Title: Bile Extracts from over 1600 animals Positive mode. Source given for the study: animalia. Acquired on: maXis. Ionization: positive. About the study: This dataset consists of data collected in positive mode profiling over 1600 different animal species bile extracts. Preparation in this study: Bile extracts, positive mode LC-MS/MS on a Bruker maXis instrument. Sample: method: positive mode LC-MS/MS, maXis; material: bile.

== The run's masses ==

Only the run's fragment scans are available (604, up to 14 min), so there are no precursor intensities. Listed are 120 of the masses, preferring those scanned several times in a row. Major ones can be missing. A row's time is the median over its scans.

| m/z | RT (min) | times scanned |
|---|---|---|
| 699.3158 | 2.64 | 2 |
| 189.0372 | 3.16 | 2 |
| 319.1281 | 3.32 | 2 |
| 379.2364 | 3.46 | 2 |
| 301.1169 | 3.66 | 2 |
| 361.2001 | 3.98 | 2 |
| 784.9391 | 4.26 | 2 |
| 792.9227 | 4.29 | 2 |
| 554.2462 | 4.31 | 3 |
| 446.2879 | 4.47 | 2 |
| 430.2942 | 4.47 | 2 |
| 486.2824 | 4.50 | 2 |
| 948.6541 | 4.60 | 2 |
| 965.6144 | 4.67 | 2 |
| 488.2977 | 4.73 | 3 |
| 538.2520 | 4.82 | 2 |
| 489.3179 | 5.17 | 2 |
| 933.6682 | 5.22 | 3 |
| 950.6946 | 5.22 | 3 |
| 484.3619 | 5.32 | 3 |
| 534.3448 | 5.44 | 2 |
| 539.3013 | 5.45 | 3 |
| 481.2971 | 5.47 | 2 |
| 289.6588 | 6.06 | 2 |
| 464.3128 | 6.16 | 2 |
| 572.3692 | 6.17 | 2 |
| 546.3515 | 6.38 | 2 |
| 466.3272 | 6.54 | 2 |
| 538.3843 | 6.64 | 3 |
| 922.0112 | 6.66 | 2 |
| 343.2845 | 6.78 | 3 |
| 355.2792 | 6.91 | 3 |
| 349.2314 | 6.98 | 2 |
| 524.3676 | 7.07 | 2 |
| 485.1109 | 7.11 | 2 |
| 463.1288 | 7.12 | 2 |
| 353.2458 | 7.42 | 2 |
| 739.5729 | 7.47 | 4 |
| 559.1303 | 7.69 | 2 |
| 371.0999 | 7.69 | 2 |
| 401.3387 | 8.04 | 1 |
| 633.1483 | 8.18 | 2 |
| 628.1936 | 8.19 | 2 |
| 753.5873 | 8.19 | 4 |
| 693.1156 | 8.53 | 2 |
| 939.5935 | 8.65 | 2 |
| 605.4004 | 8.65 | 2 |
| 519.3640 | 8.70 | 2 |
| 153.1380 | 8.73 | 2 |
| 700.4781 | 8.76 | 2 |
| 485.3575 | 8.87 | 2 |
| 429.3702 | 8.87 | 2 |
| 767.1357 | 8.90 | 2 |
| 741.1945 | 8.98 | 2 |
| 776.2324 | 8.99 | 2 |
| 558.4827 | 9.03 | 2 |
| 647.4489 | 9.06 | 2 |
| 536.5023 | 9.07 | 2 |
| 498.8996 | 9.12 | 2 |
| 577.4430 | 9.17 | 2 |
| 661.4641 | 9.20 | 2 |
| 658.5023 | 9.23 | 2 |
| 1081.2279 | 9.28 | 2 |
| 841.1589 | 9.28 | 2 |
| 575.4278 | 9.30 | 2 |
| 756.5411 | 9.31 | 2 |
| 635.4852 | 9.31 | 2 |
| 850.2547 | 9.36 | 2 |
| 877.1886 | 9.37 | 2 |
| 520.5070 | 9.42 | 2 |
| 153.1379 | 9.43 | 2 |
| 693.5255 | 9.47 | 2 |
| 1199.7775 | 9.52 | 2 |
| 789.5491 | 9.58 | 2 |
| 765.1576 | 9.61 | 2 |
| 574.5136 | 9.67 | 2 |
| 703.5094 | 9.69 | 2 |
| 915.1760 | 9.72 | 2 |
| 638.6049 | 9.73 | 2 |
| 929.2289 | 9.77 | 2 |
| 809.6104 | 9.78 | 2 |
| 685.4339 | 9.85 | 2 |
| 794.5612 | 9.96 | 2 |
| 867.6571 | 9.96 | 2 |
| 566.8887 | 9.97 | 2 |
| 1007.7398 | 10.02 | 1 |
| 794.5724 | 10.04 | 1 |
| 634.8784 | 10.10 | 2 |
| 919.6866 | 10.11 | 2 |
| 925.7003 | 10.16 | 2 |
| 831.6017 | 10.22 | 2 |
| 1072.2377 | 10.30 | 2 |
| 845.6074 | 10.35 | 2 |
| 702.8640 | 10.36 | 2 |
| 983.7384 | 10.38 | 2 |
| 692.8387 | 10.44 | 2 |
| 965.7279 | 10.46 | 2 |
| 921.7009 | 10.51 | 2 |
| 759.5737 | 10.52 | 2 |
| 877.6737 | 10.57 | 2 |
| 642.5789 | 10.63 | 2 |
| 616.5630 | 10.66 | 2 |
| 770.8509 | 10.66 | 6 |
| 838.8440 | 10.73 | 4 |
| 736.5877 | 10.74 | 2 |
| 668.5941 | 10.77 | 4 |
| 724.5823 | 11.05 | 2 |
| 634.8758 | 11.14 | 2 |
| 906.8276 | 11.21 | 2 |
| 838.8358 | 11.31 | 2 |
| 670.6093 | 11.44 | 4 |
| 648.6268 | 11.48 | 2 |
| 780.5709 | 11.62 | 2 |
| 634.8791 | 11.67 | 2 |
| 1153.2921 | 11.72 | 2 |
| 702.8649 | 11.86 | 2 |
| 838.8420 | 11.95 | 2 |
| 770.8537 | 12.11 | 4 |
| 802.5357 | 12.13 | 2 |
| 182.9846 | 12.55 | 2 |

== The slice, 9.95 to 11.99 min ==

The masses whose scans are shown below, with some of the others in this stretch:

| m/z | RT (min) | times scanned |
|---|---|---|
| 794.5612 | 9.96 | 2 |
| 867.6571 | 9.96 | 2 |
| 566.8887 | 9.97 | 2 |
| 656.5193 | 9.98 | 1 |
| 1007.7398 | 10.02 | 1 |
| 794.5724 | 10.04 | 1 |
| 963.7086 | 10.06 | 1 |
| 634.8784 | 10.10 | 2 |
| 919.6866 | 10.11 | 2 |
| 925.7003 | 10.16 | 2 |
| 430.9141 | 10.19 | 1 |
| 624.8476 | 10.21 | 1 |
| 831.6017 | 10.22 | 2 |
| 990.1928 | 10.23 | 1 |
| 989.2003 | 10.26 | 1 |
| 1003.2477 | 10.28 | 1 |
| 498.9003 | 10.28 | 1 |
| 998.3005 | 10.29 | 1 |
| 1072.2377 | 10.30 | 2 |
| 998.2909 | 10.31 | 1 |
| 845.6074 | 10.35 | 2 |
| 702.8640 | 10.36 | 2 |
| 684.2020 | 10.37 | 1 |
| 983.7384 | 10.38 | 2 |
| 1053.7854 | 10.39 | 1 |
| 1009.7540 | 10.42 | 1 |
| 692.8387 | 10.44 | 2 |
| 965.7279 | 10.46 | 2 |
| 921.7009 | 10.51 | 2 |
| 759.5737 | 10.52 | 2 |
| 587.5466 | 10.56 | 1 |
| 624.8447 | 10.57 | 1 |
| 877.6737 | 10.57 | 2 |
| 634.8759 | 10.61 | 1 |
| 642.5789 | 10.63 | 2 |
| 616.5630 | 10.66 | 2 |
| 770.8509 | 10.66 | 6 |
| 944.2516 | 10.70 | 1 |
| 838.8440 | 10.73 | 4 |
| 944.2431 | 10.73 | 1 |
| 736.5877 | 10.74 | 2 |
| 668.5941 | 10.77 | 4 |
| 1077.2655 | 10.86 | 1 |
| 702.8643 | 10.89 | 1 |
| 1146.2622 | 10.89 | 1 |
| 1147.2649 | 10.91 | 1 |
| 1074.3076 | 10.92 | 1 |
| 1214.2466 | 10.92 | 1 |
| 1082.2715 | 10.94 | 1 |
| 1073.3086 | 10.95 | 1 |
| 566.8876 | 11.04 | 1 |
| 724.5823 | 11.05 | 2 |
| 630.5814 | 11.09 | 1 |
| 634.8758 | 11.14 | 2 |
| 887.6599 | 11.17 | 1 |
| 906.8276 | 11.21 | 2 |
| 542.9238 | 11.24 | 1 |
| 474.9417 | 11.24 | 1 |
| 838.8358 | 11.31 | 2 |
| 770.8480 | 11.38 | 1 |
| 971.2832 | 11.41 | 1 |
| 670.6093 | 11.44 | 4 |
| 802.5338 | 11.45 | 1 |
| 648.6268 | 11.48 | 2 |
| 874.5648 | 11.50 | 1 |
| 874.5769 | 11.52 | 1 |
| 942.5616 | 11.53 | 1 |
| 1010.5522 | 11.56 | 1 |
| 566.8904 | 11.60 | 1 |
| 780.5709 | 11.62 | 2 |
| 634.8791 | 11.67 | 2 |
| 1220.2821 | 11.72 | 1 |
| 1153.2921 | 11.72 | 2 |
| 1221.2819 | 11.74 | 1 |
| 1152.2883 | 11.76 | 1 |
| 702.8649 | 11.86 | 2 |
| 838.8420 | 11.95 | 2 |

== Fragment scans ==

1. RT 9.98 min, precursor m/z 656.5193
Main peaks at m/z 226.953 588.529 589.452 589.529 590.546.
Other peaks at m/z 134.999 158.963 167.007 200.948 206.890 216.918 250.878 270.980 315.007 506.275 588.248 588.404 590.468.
Likely inorganic or metal-containing ion.

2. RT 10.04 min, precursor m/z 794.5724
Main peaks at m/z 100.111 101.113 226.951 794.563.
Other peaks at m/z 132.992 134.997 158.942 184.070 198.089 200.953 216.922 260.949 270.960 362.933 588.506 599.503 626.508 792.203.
Best ion formula, uncertain: C45H81NO8P+.
Peaks: m/z 794.563 C45H81NO8P+ (precursor); m/z 198.089 C6H17NO4P+; m/z 100.111 C6H14N+

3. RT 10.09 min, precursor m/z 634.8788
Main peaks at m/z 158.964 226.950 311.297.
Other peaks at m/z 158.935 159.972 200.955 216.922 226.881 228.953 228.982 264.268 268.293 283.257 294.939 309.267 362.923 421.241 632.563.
Likely salt cluster ion.

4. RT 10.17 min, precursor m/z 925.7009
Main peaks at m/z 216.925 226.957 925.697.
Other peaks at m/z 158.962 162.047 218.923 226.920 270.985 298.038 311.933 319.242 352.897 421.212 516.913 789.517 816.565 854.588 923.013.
Best ion formula, uncertain: C52H98N2O9P+. A better scan would help confirm this.

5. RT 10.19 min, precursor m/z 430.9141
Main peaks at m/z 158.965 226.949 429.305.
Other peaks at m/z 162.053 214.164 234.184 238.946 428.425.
Likely salt cluster ion.

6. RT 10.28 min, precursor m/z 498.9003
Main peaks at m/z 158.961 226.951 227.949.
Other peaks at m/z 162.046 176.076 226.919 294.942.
Likely salt cluster ion.

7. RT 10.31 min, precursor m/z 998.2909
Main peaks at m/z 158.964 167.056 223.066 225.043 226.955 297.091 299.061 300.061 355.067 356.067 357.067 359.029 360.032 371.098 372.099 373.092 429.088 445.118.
Likely siloxane background ion.

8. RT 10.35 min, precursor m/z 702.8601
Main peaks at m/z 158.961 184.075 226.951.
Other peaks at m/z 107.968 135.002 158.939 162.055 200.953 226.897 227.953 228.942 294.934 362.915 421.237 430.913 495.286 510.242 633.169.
Likely salt cluster ion. A better scan would help confirm this.

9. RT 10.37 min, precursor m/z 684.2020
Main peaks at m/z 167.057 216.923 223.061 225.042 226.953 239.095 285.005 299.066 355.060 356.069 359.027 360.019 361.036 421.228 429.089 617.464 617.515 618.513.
Likely siloxane background ion. A better scan would help confirm this.

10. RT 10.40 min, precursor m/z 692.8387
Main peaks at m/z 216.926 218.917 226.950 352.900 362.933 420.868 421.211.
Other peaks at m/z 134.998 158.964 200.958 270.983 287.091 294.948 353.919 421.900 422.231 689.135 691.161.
Likely inorganic or metal-containing ion. A better scan would help confirm this.

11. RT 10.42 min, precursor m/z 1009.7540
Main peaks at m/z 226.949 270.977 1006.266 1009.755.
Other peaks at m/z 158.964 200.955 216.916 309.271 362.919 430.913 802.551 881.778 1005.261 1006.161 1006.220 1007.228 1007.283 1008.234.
Best ion formula, uncertain: C56H106NaO13+. Another ion of the same compound would help confirm this.

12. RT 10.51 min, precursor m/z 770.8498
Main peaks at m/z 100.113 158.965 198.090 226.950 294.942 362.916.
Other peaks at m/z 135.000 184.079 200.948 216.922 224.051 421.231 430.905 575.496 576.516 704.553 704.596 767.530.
Likely salt cluster ion.

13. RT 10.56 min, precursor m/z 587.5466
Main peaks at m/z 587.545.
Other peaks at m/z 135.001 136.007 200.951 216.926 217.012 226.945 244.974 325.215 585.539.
Likely inorganic or metal-containing ion. A better scan would help confirm this.

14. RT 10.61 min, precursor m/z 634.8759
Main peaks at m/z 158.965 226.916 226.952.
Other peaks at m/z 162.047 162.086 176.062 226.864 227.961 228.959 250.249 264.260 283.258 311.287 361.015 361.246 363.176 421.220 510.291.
Likely salt cluster ion.

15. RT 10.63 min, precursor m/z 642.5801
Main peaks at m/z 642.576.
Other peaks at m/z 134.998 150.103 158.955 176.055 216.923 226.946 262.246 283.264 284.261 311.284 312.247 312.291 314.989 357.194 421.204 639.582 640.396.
Best ion formula, uncertain: C42H76NO3+. A better scan would help confirm this.

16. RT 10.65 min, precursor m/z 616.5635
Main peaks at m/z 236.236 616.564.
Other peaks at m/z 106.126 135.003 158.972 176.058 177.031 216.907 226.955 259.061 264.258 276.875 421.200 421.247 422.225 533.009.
A weak lead: Cer 40:4;O2, C40H73NO3, [M+H]+.

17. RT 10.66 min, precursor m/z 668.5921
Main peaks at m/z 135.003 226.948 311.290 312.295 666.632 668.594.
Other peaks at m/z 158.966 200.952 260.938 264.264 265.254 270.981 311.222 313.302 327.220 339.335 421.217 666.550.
Best ion formula, uncertain: C44H78NO3+. A better scan would help confirm this. Much of the strong signal is not assigned to this ion.

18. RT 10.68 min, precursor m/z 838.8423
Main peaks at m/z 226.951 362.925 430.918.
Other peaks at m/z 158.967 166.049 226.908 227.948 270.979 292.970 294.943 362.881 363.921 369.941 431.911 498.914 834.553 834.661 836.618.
Likely salt cluster ion.

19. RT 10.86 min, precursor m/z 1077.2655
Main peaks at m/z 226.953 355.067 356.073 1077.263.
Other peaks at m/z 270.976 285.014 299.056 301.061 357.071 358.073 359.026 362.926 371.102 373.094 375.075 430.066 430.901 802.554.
Likely siloxane background ion. A better scan would help confirm this.

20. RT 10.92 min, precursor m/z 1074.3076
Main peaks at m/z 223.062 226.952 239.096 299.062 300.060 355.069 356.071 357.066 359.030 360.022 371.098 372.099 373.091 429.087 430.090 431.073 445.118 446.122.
Likely siloxane background ion.

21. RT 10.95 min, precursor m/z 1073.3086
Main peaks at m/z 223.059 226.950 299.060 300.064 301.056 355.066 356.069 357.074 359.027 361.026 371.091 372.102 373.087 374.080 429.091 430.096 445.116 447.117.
Likely siloxane background ion.

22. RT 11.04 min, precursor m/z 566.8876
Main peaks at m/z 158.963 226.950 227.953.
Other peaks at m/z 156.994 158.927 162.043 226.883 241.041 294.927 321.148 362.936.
Likely salt cluster ion.

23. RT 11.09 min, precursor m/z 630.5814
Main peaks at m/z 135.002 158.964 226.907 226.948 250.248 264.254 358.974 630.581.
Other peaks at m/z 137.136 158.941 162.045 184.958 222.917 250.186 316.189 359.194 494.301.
Best ion formula, uncertain: C39H77NNaO3+. A better scan would help confirm this. Much of the strong signal is not assigned to this ion.

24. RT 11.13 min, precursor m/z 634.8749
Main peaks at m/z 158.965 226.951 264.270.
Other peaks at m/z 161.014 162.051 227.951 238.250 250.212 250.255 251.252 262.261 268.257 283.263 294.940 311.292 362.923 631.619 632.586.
Likely salt cluster ion.

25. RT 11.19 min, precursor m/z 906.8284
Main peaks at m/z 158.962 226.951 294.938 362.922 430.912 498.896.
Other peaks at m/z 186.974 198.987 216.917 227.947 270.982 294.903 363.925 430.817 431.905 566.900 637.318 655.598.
Likely salt cluster ion. A better scan would help confirm this.

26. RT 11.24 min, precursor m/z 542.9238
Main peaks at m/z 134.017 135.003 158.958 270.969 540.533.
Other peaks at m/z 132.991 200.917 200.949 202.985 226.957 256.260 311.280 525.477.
Likely inorganic or metal-containing ion. A better scan would help confirm this.

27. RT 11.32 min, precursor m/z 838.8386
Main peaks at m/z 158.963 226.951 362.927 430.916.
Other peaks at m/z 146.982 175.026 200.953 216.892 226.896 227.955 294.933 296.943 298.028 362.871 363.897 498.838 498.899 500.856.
Likely salt cluster ion.

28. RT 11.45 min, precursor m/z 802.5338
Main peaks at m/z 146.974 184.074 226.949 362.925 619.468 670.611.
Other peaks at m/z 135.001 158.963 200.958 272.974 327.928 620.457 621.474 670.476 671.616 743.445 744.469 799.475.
Best ion formula, uncertain: C46H77NO8P+. Much of the strong signal is not assigned to this ion.

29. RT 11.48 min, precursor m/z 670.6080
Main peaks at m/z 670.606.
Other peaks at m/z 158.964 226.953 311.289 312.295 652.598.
Best ion formula, uncertain: C44H80NO3+. A better scan would help confirm this.

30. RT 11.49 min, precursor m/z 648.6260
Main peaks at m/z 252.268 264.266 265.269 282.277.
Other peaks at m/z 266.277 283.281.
Fragments are those of a ceramide. Mass fits Cer 18:1;O2/24:1, C42H81NO3, as [M+H]+. Double-bond positions are not determined.
Peaks: m/z 282.277 C18H36NO+; m/z 264.266 C18H34N+; m/z 252.268 C17H34N+

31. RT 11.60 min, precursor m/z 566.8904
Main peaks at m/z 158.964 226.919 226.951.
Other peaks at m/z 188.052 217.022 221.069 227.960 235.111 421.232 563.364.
Likely salt cluster ion.

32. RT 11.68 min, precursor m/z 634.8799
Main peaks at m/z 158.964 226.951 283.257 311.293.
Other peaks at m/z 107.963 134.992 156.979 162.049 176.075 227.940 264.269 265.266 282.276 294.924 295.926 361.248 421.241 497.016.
Likely salt cluster ion.

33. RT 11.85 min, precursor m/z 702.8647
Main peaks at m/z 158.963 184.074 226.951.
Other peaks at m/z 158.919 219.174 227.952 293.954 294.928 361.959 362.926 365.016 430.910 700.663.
Likely salt cluster ion.

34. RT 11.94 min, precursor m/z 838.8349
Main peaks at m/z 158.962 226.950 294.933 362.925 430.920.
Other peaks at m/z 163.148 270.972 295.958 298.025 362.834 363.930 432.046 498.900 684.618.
Likely salt cluster ion.

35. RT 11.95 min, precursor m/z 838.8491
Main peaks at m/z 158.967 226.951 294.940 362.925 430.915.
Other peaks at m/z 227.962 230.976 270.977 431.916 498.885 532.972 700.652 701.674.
Reads as salt cluster ion (C12H8O20F6Na11+).

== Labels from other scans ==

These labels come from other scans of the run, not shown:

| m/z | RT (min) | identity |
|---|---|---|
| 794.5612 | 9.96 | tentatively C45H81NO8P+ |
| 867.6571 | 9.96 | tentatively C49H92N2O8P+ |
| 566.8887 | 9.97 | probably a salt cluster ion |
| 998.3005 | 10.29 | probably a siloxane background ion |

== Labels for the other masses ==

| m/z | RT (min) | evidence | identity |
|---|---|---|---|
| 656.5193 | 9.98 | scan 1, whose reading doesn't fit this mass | unknown |
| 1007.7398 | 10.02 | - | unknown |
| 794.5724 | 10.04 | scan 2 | tentatively C45H81NO8P+ |
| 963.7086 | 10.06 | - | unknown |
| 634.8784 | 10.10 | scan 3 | probably a salt cluster ion |
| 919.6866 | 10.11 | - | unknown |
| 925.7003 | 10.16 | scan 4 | tentatively C52H98N2O9P+ |
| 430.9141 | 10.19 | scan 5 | probably a salt cluster ion |
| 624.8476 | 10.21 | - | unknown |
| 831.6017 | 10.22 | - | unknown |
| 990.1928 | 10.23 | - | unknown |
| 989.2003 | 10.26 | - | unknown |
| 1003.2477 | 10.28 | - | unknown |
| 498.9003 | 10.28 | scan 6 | probably a salt cluster ion |
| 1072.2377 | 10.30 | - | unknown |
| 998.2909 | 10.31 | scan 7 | probably a siloxane background ion |
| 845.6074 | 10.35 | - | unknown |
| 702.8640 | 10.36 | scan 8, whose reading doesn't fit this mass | unknown |
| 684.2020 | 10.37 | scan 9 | probably a siloxane background ion |
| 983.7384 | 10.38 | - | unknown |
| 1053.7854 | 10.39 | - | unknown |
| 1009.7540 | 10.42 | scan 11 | tentatively C56H106NaO13+ |
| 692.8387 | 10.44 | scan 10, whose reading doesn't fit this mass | unknown |
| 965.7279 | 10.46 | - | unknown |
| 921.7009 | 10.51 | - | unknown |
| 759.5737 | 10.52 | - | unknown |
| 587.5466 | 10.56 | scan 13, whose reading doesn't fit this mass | unknown |
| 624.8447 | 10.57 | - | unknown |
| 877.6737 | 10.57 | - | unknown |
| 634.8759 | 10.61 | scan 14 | probably a salt cluster ion |
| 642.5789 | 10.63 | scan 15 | tentatively C42H76NO3+ |
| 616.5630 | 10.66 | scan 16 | tentatively Cer 40:4;O2, C40H73NO3 [M+H]+ |
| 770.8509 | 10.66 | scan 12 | probably a salt cluster ion |
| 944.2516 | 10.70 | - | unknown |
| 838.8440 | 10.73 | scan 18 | probably a salt cluster ion |
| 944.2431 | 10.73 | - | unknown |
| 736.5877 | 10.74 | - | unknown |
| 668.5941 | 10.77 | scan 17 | tentatively C44H78NO3+ (the spectrum may be mixed) |
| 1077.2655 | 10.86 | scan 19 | probably a siloxane background ion |
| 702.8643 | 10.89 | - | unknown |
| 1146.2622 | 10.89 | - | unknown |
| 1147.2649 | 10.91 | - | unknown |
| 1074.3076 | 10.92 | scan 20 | probably a siloxane background ion |
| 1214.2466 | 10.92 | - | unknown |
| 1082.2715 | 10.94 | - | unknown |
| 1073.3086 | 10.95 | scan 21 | probably a siloxane background ion |
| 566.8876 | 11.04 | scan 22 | probably a salt cluster ion |
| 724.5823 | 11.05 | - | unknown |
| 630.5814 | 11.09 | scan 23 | tentatively C39H77NNaO3+ (the spectrum may be mixed) |
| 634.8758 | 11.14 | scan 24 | probably a salt cluster ion |
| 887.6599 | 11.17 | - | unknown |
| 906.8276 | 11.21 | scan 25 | probably a salt cluster ion |
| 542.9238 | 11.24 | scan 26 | probably an inorganic or metal-containing ion |
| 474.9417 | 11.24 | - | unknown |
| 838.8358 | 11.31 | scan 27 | probably a salt cluster ion |
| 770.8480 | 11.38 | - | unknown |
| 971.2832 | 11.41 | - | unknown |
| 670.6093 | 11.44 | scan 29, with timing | tentatively C44H80NO3+, though it may just be [M+Na]+ of the molecule that gives 648.6268 (Cer 18:1;O2/24:1) |
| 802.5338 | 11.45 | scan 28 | tentatively C46H77NO8P+ (the spectrum may be mixed) |
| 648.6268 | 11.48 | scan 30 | Cer 18:1;O2/24:1, C42H81NO3 [M+H]+ |
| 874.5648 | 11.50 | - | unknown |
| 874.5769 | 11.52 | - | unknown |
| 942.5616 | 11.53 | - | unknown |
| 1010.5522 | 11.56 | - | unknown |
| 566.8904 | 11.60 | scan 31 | probably a salt cluster ion |
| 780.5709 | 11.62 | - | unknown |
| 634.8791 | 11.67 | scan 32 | probably a salt cluster ion |
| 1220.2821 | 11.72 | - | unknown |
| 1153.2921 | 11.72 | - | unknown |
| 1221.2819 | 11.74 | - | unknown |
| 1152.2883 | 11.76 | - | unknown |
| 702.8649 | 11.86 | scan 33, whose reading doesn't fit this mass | unknown |
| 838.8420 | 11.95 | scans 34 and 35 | probably a salt cluster ion |